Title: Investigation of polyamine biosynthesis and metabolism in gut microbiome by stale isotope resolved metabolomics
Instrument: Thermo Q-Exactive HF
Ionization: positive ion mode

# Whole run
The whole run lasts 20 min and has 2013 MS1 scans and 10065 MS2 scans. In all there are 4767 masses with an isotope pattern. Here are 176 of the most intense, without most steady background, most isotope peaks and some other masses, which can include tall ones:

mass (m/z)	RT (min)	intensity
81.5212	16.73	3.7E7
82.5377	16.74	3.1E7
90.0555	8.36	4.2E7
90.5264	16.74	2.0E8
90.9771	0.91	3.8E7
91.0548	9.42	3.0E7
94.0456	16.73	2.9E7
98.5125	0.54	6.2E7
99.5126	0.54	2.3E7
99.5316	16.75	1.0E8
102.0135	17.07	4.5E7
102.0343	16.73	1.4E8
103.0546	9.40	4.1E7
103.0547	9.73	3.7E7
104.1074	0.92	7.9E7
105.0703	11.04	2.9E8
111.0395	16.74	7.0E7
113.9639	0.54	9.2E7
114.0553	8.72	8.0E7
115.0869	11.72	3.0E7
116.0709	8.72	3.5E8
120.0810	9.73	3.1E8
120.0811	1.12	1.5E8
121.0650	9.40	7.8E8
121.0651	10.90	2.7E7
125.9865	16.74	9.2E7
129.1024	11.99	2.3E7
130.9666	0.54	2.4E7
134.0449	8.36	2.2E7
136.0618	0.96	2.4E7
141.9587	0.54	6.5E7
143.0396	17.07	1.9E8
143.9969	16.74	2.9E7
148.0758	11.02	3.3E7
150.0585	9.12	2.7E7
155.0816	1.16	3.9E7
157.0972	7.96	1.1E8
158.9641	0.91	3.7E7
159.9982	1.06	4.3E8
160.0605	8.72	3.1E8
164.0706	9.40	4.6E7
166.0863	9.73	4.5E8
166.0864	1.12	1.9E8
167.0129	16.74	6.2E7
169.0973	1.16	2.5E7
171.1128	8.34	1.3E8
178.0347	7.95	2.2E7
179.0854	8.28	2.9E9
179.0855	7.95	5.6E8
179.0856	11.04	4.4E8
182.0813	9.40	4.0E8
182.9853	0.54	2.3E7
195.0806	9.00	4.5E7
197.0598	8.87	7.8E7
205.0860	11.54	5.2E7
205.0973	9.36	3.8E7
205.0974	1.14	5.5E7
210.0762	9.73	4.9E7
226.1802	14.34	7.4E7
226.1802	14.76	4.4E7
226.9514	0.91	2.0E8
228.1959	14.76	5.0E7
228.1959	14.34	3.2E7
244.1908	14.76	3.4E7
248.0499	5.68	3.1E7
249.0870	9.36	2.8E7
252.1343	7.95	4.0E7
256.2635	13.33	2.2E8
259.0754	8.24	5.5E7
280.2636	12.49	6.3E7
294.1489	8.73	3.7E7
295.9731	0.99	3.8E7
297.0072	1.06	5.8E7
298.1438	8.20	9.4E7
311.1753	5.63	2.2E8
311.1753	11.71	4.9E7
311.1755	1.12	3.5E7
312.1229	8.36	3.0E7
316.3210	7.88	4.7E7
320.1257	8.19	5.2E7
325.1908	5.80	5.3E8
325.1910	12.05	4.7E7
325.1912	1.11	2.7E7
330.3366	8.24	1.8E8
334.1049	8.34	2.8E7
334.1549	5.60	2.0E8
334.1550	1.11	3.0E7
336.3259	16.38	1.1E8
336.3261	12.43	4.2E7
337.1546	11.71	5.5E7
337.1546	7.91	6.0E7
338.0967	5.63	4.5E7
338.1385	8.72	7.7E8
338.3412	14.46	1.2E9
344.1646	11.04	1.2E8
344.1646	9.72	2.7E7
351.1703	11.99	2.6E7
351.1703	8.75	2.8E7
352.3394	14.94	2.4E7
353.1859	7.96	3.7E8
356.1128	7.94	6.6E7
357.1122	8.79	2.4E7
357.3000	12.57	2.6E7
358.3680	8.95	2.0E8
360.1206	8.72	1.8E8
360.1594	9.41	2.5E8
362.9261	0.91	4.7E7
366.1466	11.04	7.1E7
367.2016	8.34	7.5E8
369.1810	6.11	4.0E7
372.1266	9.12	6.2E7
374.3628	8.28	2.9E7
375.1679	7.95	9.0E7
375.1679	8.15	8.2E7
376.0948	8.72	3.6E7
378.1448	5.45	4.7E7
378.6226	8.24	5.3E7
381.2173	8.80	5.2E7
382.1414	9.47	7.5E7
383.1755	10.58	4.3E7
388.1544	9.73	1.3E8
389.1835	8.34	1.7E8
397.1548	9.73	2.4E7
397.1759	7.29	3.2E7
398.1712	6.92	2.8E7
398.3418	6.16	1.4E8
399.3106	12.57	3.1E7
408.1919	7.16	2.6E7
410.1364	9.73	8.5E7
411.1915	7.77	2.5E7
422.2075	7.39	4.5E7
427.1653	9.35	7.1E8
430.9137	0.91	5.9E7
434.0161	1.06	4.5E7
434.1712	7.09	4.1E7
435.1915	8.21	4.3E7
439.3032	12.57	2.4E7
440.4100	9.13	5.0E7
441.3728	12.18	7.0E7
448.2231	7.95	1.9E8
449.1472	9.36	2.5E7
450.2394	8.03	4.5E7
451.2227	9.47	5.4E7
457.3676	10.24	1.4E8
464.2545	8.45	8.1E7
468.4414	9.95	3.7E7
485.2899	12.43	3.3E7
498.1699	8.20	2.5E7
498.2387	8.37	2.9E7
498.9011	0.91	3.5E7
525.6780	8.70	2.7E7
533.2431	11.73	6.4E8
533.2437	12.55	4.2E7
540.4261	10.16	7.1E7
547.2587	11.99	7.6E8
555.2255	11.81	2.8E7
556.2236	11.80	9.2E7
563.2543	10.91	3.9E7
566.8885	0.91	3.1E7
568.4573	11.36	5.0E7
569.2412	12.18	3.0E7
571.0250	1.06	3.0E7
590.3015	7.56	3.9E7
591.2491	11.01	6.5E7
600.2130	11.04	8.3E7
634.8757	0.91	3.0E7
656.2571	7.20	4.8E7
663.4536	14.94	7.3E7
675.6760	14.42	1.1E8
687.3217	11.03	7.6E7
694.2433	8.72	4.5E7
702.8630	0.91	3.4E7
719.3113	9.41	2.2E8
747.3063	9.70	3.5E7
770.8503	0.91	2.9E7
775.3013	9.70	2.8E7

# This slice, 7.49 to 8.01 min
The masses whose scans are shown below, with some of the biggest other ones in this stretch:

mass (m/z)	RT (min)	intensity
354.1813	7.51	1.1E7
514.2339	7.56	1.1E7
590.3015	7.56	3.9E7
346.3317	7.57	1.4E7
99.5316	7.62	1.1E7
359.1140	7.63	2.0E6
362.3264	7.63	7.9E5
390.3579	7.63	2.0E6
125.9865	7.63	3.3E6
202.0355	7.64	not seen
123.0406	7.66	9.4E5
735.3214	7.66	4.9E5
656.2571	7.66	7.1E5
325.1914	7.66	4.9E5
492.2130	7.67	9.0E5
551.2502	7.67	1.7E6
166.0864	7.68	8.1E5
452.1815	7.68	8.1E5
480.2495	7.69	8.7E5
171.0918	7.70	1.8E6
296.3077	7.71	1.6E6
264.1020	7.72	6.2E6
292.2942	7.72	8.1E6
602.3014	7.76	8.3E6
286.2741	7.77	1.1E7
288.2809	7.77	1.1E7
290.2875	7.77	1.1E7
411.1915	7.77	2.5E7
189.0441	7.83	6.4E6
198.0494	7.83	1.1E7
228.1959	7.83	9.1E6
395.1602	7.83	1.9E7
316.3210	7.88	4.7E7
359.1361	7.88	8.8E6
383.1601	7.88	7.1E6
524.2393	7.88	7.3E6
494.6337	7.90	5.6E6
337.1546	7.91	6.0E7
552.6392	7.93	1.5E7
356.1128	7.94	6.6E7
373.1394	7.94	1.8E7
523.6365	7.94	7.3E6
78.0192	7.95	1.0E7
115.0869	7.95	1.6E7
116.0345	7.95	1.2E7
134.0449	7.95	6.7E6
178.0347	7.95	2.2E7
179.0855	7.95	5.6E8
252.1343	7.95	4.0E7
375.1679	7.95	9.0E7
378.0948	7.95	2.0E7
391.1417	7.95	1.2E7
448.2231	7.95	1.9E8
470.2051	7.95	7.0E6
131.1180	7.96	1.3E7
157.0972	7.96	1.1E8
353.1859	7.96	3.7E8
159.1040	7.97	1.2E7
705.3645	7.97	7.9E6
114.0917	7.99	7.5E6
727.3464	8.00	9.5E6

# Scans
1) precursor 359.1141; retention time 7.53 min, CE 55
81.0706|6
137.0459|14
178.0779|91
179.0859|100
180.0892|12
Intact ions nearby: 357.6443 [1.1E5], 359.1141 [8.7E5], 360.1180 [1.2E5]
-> C20H15N4O3+; most likely C20H14N4O3 as [M+H]+. No structure assigned.
Candidates for C20H14N4O3 [M+H]+, with the chance of each: O=C(OCC1c2ccccc2-c2ccccc21)n1cnc2c(=O)[nH]cnc21 (in silico): 0.15; other: 0.85
Annotated peaks: 137.0459 = C5H5N4O+; 178.0779 = C14H10+•; 179.0859 = C14H11+

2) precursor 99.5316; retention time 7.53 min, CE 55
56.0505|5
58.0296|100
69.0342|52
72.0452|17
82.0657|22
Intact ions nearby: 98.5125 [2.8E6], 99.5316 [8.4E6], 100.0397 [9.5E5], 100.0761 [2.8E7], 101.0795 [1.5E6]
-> Not annotated. The spectrum may be mixed.

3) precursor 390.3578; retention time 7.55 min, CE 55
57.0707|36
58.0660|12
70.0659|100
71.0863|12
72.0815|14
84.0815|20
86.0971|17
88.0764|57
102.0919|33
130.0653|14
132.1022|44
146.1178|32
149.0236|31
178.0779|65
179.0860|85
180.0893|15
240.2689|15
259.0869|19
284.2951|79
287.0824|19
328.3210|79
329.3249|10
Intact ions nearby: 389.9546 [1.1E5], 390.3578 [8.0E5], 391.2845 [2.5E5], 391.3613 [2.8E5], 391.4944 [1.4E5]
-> C22H48NO4+; most likely C22H47NO4 as [M+H]+. No structure assigned.
Annotated peaks: 57.0707 = C4H9+; 58.0660 = C3H8N+; 70.0659 = C4H8N+; 71.0863 = C5H11+; 72.0815 = C4H10N+; 84.0815 = C5H10N+; 86.0971 = C5H12N+; 88.0764 = C4H10NO+; 102.0919 = C5H12NO+; 132.1022 = C6H14NO2+; 146.1178 = C7H16NO2+; 240.2689 = C16H34N+; 284.2951 = C18H38NO+

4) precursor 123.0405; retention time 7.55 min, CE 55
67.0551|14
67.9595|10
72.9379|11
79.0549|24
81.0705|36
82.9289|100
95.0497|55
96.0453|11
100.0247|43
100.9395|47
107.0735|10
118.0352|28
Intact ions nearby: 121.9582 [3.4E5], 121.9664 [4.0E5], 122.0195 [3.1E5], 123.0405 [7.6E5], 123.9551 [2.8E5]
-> Unassigned.

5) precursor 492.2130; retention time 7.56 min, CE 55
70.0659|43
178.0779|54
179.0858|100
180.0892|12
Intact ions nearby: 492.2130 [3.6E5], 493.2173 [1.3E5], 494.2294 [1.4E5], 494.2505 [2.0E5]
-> Tentative composition C27H30N3O6+.
Annotated peaks: 70.0659 = C4H8N+; 178.0779 = C14H10+•; 179.0858 = C14H11+

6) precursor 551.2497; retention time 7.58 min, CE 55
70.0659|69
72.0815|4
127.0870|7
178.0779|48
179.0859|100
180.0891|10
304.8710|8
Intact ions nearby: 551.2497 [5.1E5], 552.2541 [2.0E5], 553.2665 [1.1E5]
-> C29H35N4O7+; most likely C29H34N4O7 as [M+H]+. No structure assigned.
Candidates for C29H34N4O7 [M+H]+, with the chance of each: CC(C)C(NC(=O)C1CCCN1C(=O)CNC(=O)OCC1c2ccccc2-c2ccccc21)C(=O)NCC(=O)O (in silico): 0.13; other: 0.87
Annotated peaks: 70.0659 = C4H8N+; 72.0815 = C4H10N+; 127.0870 = C6H11N2O+; 178.0779 = C14H10+•; 179.0859 = C14H11+

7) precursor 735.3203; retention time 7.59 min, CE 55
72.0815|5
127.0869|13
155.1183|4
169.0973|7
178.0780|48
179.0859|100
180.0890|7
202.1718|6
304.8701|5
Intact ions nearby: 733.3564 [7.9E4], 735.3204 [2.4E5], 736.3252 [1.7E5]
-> Low-mass fragments fit 127.0869 C6H11N2O+, 72.0815 C4H10N+.

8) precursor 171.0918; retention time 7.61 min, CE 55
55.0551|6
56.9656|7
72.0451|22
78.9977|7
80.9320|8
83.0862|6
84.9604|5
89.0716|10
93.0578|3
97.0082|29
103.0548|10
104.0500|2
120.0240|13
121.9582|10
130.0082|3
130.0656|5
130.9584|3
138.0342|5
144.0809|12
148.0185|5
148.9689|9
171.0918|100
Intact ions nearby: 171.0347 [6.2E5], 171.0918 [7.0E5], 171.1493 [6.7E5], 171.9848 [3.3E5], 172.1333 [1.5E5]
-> Tentative composition C11H11N2+. This spectrum alone may not be enough to confirm it. The spectrum may be mixed.

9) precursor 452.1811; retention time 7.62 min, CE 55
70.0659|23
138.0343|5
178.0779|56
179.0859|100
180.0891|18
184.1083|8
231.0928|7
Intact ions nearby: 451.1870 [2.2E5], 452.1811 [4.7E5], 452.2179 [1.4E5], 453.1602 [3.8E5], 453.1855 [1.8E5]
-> Tentative composition C24H26N3O6+.
Annotated peaks: 70.0659 = C4H8N+; 178.0779 = C14H10+•; 179.0859 = C14H11+; 184.1083 = C8H14N3O2+; 231.0928 = C16H11N2+

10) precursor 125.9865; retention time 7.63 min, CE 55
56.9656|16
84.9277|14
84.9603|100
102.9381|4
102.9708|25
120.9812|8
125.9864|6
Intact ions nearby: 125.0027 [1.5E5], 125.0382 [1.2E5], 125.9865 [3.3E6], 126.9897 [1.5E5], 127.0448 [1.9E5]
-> Likely calcium adduct ion: CaC3H4NO2+.

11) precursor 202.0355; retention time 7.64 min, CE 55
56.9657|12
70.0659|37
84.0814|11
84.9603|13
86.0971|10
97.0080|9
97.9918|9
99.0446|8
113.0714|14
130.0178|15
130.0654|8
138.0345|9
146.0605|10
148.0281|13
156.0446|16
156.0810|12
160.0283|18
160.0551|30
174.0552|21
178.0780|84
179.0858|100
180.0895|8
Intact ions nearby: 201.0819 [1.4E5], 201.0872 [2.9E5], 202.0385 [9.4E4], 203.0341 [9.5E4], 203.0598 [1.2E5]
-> Low-mass fragments fit 99.0446 C5H7O2+. The spectrum may be mixed.

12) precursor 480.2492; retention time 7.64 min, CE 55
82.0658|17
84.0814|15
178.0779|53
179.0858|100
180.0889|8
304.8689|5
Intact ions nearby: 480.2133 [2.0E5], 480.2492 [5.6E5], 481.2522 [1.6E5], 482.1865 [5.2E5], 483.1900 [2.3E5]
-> Tentative composition C27H34N3O5+.
Annotated peaks: 82.0658 = C5H8N+; 84.0814 = C5H10N+; 178.0779 = C14H10+•; 179.0858 = C14H11+

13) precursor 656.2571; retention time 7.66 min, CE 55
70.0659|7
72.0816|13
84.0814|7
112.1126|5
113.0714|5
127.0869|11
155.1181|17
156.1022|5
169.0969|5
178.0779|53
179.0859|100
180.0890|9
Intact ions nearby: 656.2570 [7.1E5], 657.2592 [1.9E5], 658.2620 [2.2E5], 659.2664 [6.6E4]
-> Low-mass fragments fit 155.1181 C8H15N2O+, 127.0869 C6H11N2O+, 84.0814 C5H10N+, 72.0816 C4H10N+, 70.0659 C4H8N+.

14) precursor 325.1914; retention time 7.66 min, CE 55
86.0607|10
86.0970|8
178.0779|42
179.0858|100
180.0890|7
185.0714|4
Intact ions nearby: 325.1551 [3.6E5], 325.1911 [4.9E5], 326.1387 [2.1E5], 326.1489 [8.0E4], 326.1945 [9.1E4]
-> Composition C20H25N2O2+; not identified further.
Annotated peaks: 86.0607 = C4H8NO+; 86.0970 = C5H12N+; 178.0779 = C14H10+•; 179.0858 = C14H11+; 185.0714 = C11H9N2O+

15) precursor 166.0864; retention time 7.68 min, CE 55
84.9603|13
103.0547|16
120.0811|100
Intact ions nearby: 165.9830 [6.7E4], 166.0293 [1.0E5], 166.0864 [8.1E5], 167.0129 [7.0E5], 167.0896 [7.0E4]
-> [M+H]+ of Phenylalanine (C9H11NO2); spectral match. NC(Cc1ccccc1)C(=O)O.
Annotated peaks: 103.0547 = C8H7+; 120.0811 = C8H10N+

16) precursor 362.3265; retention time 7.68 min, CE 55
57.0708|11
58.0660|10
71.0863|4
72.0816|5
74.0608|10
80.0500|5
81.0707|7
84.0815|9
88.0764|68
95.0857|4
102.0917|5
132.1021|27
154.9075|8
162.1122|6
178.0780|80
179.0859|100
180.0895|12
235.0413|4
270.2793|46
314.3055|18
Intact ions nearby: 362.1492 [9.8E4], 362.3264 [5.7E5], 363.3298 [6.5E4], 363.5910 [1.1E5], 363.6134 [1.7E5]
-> Tentative composition C20H44NO4+.

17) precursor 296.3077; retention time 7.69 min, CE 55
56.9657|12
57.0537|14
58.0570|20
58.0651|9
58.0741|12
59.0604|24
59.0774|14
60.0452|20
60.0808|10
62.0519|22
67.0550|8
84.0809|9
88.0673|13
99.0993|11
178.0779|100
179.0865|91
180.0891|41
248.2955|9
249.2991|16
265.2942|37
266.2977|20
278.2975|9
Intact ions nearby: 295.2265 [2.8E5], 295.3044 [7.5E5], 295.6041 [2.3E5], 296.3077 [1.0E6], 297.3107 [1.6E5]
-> Neutral losses: CH2O to 266.2977. Low-mass fragments fit 84.0809 C5H10N+, 67.0550 C5H7+, 60.0808 C3H10N+, 59.0604 C2H7N2+, 58.0651 C3H8N+.

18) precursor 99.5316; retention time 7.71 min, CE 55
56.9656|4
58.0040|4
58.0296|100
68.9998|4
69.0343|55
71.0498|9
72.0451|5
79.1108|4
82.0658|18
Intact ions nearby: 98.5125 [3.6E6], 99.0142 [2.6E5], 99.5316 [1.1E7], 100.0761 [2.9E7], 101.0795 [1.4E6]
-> No confident match or formula. The spectrum may be mixed.

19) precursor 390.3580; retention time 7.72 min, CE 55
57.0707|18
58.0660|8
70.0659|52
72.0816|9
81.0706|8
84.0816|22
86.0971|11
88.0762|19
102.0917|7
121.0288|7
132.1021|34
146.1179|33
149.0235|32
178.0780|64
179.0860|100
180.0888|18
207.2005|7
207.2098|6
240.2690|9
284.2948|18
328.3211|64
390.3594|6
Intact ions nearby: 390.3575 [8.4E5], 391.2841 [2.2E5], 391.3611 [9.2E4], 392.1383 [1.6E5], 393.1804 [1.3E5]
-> C22H48NO4+; most likely C22H47NO4 as [M+H]+. No structure assigned.

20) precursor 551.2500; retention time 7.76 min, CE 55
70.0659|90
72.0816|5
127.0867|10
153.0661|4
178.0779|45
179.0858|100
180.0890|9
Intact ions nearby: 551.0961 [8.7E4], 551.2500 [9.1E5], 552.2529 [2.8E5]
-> Composition C29H35N4O7+; not identified further. Likely class: Polypeptides.
Annotated peaks: 70.0659 = C4H8N+; 72.0816 = C4H10N+; 127.0867 = C6H11N2O+; 153.0661 = C7H9N2O2+; 178.0779 = C14H10+•; 179.0858 = C14H11+

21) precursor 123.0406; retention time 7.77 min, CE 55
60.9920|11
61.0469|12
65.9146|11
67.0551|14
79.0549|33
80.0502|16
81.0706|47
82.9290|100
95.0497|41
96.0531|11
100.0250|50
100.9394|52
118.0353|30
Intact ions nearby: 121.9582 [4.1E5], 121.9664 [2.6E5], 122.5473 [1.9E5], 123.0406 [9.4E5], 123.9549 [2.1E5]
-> Unassigned.

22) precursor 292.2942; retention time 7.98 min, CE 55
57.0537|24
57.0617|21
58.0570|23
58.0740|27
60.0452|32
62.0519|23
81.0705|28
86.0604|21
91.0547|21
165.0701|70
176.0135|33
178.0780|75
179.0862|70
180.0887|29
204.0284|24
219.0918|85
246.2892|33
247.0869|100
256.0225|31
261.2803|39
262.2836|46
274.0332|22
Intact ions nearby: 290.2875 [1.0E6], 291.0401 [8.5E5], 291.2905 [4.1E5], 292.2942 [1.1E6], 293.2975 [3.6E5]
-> Neutral losses: CH2O to 262.2836, CH2O2 to 246.2892. Low-mass fragments fit 91.0547 C7H7+, 86.0604 C4H8NO+, 81.0705 C6H9+. Possible markers: 91.0547 (benzyl or tropylium).

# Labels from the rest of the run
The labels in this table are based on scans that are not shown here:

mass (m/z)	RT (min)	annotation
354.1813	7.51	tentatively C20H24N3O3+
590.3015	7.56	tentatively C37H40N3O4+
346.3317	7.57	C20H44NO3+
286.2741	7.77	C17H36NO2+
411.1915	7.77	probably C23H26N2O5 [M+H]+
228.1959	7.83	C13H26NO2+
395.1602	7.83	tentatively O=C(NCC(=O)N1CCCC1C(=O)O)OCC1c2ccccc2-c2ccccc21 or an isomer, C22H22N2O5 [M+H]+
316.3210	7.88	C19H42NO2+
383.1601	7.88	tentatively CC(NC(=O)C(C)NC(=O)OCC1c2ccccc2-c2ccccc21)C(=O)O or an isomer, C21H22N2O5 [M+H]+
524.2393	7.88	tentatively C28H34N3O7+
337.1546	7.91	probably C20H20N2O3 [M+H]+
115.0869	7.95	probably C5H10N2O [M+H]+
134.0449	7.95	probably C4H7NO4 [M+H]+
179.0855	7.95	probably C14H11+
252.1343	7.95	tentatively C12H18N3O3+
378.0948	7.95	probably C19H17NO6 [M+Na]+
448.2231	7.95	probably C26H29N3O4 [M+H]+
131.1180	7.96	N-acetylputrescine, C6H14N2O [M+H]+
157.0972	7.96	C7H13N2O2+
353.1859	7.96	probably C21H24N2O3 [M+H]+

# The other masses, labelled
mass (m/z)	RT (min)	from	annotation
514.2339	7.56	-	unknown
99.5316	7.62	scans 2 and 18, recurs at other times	unknown (perhaps background, or a peak's tail)
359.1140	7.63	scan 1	probably C20H14N4O3 [M+H]+
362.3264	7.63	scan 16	tentatively C20H44NO4+
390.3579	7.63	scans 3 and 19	probably C22H47NO4 [M+H]+
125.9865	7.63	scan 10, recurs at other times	probably a calcium adduct ion (perhaps background, or a peak's tail)
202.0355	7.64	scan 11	unknown
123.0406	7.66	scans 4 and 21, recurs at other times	unknown (perhaps background, or a peak's tail)
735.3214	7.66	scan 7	unknown
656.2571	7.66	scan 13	unknown
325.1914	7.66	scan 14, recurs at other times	C20H25N2O2+ (perhaps background, or a peak's tail)
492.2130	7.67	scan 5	tentatively C27H30N3O6+
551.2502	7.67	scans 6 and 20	probably C29H34N4O7 [M+H]+
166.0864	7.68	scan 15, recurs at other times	putatively Phenylalanine, C9H11NO2 [M+H]+ (perhaps background, or a peak's tail)
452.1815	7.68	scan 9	tentatively C24H26N3O6+
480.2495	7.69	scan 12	tentatively C27H34N3O5+
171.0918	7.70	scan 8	tentatively C11H11N2+ (the spectrum may be mixed)
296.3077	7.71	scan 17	unknown
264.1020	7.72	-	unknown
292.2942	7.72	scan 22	unknown
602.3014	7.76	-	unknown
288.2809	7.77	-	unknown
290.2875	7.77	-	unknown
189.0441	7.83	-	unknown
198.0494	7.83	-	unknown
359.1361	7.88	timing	probably [M+Na]+ of the molecule that gives 337.1546 (C20H20N2O3)
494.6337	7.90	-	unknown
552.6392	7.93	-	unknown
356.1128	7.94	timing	probably [M+H]+ of the molecule that gives 378.0948 (C19H17NO6)
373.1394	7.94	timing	probably [M+NH4]+ of the molecule that gives 378.0948 (C19H17NO6)
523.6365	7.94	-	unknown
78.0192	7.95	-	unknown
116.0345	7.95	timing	probably [M+H-H2O]+ of the molecule that gives 134.0449 (C4H7NO4)
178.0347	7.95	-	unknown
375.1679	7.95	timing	probably [M+Na]+ of the molecule that gives 353.1859 (C21H24N2O3)
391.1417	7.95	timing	probably [M+K]+ of the molecule that gives 353.1859 (C21H24N2O3)
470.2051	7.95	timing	probably [M+Na]+ of the molecule that gives 448.2231 (C26H29N3O4)
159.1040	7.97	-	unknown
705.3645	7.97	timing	probably [2M+H]+ of the molecule that gives 353.1859 (C21H24N2O3)
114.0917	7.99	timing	probably [M+H-NH3]+ of the molecule that gives 131.1180 (N-acetylputrescine)
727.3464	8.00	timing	probably [2M+Na]+ of the molecule that gives 353.1859 (C21H24N2O3)

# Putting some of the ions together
- At 7.91 min, 2 masses probably come from one molecule, C20H20N2O3: 337.1546 [M+H]+ and 359.1361 [M+Na]+.
- At 7.95 min, 2 masses probably come from one molecule, C26H29N3O4: 448.2231 [M+H]+ and 470.2051 [M+Na]+.
- At 7.95 min, 3 masses probably come from one molecule, C19H17NO6: 378.0948 [M+Na]+, 356.1128 [M+H]+ and 373.1394 [M+NH4]+.
- At 7.95 min, 2 masses probably come from one molecule, C4H7NO4: 134.0449 [M+H]+ and 116.0345 [M+H-H2O]+.
- At 7.96 min, 2 masses probably come from one molecule, N-acetylputrescine (C6H14N2O): 131.1180 [M+H]+ and 114.0917 [M+H-NH3]+.
- At 7.96 min, 5 masses probably come from one molecule, C21H24N2O3: 353.1859 [M+H]+, 375.1679 [M+Na]+, 391.1417 [M+K]+, 705.3645 [2M+H]+ and 727.3464 [2M+Na]+.